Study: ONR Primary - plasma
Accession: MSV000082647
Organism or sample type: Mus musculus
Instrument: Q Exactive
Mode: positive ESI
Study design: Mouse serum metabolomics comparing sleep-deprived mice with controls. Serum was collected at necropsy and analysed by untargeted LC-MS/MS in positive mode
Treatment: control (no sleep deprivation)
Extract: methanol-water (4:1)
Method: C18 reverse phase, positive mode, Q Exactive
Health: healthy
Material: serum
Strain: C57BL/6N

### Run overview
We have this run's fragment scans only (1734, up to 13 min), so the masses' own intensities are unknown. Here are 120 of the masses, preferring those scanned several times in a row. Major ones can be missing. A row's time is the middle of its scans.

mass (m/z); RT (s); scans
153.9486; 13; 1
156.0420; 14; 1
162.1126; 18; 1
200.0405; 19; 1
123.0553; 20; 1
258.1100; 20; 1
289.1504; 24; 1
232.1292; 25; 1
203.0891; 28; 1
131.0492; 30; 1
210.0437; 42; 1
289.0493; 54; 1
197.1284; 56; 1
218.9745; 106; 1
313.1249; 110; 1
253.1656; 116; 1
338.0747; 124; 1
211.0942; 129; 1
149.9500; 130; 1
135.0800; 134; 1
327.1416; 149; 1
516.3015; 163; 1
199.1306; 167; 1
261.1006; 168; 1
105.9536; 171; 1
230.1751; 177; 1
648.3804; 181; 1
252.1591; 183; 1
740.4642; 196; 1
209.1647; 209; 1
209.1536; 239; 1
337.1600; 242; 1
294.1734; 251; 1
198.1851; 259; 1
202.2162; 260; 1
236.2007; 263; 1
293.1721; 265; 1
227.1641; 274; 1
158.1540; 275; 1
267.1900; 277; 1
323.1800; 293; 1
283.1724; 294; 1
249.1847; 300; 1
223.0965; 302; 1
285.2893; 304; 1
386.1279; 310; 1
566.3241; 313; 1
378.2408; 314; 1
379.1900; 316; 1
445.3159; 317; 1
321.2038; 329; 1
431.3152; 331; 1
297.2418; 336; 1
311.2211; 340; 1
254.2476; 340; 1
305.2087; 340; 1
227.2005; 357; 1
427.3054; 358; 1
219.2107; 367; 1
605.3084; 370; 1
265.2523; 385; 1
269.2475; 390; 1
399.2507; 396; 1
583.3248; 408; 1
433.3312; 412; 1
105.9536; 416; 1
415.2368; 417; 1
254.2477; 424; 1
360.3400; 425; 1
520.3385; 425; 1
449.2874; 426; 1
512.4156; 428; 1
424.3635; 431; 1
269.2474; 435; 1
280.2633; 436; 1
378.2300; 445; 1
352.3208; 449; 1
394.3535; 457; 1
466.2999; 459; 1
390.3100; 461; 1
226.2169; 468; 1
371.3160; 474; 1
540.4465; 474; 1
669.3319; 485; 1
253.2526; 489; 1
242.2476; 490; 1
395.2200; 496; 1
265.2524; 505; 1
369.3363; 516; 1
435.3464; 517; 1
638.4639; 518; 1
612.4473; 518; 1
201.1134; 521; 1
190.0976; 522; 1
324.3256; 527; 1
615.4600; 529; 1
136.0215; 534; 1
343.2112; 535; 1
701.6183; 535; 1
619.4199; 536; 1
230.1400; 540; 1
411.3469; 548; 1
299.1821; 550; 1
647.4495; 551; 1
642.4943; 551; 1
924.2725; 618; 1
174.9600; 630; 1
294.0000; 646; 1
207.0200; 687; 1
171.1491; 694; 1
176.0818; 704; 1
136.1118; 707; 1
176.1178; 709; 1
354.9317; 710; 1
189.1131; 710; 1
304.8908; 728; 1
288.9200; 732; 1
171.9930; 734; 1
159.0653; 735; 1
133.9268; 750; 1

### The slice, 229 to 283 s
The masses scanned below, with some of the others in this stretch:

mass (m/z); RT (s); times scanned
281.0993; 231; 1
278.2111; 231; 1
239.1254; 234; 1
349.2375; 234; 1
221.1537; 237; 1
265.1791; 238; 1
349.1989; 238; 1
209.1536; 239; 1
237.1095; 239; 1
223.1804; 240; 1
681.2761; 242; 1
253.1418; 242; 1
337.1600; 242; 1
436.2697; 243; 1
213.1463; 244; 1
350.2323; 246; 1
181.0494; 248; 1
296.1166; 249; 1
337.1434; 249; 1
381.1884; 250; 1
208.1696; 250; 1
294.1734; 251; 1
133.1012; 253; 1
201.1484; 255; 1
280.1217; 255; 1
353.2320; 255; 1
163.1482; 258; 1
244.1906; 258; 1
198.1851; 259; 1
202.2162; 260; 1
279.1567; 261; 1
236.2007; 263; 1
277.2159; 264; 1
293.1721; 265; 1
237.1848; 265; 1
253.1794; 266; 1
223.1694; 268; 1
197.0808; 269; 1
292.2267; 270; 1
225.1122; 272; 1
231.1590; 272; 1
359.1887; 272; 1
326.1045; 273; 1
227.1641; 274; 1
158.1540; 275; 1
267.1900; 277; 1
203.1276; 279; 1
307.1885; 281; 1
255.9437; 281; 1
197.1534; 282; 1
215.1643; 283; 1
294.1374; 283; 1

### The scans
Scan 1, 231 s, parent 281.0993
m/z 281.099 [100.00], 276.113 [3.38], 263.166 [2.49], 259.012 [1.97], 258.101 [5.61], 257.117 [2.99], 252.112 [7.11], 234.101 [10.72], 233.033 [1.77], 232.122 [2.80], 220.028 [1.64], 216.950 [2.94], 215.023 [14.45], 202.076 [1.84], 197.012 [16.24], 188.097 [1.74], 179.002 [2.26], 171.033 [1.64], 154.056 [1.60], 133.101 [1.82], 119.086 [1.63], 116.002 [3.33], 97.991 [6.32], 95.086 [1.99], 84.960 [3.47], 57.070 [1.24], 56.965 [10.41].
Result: Best ion formula, uncertain: C10H13N6O4+. The call may need more than this one scan.

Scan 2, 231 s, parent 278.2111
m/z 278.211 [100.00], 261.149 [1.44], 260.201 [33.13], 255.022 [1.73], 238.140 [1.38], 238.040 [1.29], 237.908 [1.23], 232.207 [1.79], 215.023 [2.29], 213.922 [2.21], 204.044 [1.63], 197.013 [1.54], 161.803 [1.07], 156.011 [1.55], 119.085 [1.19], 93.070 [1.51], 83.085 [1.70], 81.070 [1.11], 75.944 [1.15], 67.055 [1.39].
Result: Peaks explained: 260.201 C17H26NO+, 232.207 C16H26N+, 83.085 C6H11+. Ion formula C17H28NO2+; adduct and structure open.

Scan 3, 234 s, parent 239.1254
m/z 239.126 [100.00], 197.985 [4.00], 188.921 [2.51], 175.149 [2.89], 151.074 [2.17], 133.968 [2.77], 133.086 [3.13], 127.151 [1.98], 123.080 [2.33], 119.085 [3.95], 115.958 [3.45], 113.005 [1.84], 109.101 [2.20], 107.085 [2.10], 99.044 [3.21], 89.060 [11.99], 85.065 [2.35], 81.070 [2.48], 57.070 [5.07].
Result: Likely formula C11H20O4 ([M+Na]+, ion C11H20NaO4+).
Structure candidates for C11H20O4 [M+Na]+, most likely first: Undecanedioic acid, O=C(O)CCCCCCCCCC(=O)O (14%); Dimethyl azelate, COC(=O)CCCCCCCC(=O)OC (5%); none of these (81%)

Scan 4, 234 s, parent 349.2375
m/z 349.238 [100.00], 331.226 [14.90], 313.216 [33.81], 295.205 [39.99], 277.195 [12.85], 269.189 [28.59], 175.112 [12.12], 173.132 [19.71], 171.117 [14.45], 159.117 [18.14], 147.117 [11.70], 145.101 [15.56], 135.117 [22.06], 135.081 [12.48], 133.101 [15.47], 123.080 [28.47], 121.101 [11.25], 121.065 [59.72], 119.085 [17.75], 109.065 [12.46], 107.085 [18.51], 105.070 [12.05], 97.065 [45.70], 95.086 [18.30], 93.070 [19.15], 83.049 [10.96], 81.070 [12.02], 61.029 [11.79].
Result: Tentatively 20beta-dihydrocorticosterone, CC12CCC(=O)C=C1CCC1C2C(O)CC2(C)C(C(O)CO)CCC12 (C21H32O4, [M+H]+). Likely class: Steroids and steroid derivatives.
Structure candidates for C21H32O4 [M+H]+, most likely first: 20beta-dihydrocorticosterone, CC12CCC(=O)C=C1CCC1C2C(O)CC2(C)C(C(O)CO)CCC12 (53%); CC12CCC3C(CCC4=CC(=O)CC(O)C43C)C1CCC2C(O)CO (5%); none of these (42%)

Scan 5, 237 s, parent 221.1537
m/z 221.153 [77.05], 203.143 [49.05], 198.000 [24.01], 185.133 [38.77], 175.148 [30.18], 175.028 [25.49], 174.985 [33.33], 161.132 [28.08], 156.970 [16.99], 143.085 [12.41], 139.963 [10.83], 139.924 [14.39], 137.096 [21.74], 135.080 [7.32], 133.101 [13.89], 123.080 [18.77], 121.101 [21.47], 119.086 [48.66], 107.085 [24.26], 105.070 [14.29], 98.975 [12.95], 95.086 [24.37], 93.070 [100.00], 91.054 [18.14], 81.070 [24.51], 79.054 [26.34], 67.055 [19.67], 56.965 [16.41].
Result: Peaks explained: 203.143 C14H19O+, 93.070 C7H9+. Ion formula C14H21O2+; adduct and structure open.

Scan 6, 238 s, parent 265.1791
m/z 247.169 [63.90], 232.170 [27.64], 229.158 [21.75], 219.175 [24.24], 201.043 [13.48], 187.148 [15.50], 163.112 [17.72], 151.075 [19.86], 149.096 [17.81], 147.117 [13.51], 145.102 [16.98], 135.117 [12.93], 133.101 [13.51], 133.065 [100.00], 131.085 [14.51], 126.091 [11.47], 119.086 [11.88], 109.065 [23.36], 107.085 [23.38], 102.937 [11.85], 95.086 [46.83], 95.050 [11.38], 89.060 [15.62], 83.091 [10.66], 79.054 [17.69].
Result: Assigned product ions: 247.169 C16H23O2+, 133.065 C9H9O+. Ion formula C16H25O3+; adduct and structure open.

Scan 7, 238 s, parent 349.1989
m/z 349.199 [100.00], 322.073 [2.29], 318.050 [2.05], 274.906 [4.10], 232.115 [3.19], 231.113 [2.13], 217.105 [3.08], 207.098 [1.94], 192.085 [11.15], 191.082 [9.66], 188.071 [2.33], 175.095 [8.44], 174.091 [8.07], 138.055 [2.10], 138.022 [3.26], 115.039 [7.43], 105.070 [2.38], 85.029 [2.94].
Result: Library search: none. Formula: undetermined. By mass alone: 138.055 C7H8NO2+, 115.039 C5H7O3+, 105.070 C8H9+, 85.029 C4H5O2+.

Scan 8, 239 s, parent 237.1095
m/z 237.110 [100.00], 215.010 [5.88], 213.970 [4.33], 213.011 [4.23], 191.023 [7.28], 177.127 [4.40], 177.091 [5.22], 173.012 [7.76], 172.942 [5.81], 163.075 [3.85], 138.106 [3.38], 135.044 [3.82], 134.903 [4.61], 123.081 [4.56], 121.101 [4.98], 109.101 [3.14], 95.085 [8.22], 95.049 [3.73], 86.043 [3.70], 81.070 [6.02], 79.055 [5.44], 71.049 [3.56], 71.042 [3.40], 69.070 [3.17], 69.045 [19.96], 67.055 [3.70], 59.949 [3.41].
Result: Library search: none. Formula: undetermined. By mass alone: 121.101 C9H13+, 95.085 C7H11+, 81.070 C6H9+, 79.055 C6H7+, 69.045 C3H5N2+.

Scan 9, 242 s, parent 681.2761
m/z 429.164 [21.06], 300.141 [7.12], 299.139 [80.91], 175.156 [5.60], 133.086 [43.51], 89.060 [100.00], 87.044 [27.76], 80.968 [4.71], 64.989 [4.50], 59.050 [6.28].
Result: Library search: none. Formula: undetermined. By mass alone: 133.086 C6H13O3+, 89.060 C4H9O2+, 87.044 C4H7O2+, 59.050 C3H7O+. Commonly read as 133.086 (polyethylene glycol unit), 89.060 (polyethylene glycol unit), though other structures fit.

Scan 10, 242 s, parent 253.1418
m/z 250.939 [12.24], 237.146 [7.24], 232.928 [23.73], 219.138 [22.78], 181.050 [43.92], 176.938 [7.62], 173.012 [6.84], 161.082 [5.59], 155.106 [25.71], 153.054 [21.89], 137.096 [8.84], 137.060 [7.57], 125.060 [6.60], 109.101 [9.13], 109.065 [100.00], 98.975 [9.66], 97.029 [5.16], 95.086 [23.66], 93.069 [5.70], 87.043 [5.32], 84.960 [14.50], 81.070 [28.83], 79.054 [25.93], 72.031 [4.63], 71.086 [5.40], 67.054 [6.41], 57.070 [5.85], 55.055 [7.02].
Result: Best ion formula, uncertain: C12H22NaO4+. This scan alone may not settle the call.
Structure candidates for C12H22O4 [M+Na]+, most likely first: Dodecanedioic acid, O=C(O)CCCCCCCCCCC(=O)O (14%); none of these (86%)

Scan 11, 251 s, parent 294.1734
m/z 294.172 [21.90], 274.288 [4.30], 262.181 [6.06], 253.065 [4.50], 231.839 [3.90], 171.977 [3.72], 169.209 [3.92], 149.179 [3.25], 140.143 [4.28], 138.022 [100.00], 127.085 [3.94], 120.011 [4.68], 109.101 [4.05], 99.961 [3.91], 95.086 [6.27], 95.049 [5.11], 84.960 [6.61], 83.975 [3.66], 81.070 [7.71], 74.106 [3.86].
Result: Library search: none. Candidate ion formulas, none certain: C13H28NO4S+ 0.46. By mass alone: 95.086 C7H11+, 81.070 C6H9+.

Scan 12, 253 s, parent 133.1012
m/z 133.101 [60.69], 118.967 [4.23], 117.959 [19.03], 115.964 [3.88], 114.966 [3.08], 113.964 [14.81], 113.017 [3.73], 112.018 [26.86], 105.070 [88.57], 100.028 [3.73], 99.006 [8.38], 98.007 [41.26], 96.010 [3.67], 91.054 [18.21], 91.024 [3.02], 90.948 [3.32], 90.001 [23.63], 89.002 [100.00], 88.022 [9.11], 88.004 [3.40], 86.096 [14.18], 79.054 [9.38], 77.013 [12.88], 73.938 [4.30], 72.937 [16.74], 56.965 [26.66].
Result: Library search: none. Formula: undetermined. Mass differences fit C2H4 to 105.070, C3H6 to 91.054. By mass alone: 105.070 C8H9+, 91.054 C7H7+, 79.054 C6H7+. Commonly read as 91.054 (benzyl or tropylium), though other structures fit.

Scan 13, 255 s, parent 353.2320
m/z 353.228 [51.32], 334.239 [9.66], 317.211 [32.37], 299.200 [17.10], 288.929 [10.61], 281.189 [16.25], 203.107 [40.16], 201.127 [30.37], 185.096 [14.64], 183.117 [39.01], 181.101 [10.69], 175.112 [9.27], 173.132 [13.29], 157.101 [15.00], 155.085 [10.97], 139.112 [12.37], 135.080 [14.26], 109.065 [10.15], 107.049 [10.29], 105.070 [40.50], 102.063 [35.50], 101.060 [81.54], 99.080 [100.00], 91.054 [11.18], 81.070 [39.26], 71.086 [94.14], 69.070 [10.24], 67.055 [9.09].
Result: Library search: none. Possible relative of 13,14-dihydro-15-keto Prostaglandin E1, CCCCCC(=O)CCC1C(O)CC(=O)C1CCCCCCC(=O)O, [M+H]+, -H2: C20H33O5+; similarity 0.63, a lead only. Candidate ion formulas, none certain: C20H33O5+ 0.65. Assuming C20H33O5+: peaks explained: 99.080 C6H11O+, 71.086 C5H11+. Mass differences fit 2 H2O to 317.211, 3 H2O to 299.200.

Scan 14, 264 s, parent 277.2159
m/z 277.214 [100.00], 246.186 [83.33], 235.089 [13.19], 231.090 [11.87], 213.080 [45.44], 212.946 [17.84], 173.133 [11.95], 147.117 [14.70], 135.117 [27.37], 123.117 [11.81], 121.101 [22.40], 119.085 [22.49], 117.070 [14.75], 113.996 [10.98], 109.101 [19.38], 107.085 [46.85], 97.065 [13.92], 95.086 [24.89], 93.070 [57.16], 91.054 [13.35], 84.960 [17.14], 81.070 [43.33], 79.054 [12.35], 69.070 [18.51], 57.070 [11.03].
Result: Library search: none. Formula: undetermined. By mass alone: 135.117 C10H15+, 107.085 C8H11+, 95.086 C7H11+, 93.070 C7H9+, 81.070 C6H9+.

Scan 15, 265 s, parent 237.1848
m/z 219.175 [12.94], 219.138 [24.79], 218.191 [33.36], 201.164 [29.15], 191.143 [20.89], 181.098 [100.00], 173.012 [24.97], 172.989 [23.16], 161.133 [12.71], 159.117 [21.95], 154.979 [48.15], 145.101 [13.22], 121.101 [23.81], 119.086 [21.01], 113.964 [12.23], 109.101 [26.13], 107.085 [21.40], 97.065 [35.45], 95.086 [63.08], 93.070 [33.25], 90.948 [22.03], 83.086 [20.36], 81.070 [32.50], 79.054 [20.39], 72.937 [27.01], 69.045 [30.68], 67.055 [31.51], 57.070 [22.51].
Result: Likely formula C15H24O2 ([M+H]+, ion C15H25O2+).

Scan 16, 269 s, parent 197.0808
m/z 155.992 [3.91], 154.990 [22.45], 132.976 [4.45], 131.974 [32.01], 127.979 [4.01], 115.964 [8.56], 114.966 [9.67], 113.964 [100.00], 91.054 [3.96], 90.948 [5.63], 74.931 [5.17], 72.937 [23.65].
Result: Best ion formula, uncertain: C10H13O4+. The call may need more than this one scan. Much of the strong signal is not assigned to this ion.

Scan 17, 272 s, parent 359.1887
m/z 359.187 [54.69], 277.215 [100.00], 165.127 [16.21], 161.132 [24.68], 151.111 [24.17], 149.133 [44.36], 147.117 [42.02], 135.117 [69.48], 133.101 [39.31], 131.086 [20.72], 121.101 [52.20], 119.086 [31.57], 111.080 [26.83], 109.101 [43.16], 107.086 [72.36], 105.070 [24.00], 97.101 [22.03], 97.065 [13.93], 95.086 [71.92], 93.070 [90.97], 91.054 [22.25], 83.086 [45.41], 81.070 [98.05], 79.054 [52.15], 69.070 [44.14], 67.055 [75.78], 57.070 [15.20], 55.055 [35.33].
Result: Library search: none. Candidate ion formulas, none certain: C18H31O5S+ 0.42. By mass alone: 107.086 C8H11+, 95.086 C7H11+, 93.070 C7H9+, 81.070 C6H9+, 67.055 C5H7+.

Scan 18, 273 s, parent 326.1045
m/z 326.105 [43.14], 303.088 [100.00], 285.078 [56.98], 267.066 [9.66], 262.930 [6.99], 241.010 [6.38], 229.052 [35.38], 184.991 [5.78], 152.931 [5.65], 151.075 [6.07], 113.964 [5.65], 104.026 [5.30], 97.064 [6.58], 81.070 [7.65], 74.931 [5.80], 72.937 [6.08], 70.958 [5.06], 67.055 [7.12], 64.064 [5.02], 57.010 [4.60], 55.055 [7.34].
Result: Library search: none. Formula: undetermined. By mass alone: 81.070 C6H9+, 67.055 C5H7+, 55.055 C4H7+.

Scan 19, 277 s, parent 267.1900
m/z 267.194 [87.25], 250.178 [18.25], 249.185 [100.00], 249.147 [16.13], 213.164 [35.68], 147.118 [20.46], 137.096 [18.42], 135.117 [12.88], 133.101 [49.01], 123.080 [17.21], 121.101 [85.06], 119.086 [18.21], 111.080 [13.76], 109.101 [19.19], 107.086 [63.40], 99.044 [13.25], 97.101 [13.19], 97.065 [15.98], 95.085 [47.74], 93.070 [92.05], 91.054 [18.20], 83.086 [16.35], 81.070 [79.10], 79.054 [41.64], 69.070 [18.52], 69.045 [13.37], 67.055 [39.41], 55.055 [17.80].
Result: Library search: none. Formula: undetermined. By mass alone: 133.101 C10H13+, 121.101 C9H13+, 107.086 C8H11+, 93.070 C7H9+, 81.070 C6H9+.

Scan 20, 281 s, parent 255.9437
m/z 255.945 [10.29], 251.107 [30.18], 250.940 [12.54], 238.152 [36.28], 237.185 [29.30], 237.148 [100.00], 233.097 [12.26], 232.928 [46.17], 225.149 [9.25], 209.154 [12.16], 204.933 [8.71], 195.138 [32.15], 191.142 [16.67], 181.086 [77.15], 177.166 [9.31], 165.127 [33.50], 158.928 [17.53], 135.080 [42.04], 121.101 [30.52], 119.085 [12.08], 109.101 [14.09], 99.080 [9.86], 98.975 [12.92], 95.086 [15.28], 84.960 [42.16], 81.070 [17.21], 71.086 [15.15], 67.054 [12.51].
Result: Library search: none. Formula: undetermined.

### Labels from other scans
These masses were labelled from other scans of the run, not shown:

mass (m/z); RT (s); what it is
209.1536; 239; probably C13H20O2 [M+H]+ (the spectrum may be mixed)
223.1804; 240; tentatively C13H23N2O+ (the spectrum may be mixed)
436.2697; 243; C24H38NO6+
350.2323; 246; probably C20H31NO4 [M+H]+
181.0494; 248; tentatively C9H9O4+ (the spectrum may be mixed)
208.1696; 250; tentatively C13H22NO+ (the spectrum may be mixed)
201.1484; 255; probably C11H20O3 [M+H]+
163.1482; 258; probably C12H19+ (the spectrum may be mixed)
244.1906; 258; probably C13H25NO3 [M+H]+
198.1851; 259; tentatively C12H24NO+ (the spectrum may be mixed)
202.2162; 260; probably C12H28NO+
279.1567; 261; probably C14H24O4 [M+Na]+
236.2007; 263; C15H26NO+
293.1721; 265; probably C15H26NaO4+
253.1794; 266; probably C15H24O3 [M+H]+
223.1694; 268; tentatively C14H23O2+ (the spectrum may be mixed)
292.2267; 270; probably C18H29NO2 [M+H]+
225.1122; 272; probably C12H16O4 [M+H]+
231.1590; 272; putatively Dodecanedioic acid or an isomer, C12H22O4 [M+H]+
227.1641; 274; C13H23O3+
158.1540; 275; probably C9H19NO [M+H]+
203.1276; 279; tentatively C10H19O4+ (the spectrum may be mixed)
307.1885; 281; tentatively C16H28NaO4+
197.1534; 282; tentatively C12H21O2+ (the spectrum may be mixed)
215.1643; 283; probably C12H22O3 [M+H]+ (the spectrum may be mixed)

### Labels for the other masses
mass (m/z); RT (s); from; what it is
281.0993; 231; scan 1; tentatively C10H13N6O4+
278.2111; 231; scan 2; C17H28NO2+
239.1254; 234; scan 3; probably C11H20O4 [M+Na]+
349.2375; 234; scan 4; tentatively 20beta-dihydrocorticosterone, C21H32O4 [M+H]+
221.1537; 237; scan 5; C14H21O2+
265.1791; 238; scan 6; C16H25O3+
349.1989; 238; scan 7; not assigned
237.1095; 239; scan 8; not assigned
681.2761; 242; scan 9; not assigned
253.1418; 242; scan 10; tentatively C12H22NaO4+
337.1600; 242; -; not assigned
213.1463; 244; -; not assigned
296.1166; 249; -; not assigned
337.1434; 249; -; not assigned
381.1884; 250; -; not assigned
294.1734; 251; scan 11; not assigned
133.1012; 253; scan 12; not assigned
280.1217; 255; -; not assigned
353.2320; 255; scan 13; not assigned
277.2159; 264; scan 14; not assigned
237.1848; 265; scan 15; probably C15H24O2 [M+H]+
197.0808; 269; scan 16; tentatively C10H13O4+ (the spectrum may be mixed)
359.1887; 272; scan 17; not assigned
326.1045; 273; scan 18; not assigned
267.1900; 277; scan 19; not assigned
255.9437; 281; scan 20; not assigned
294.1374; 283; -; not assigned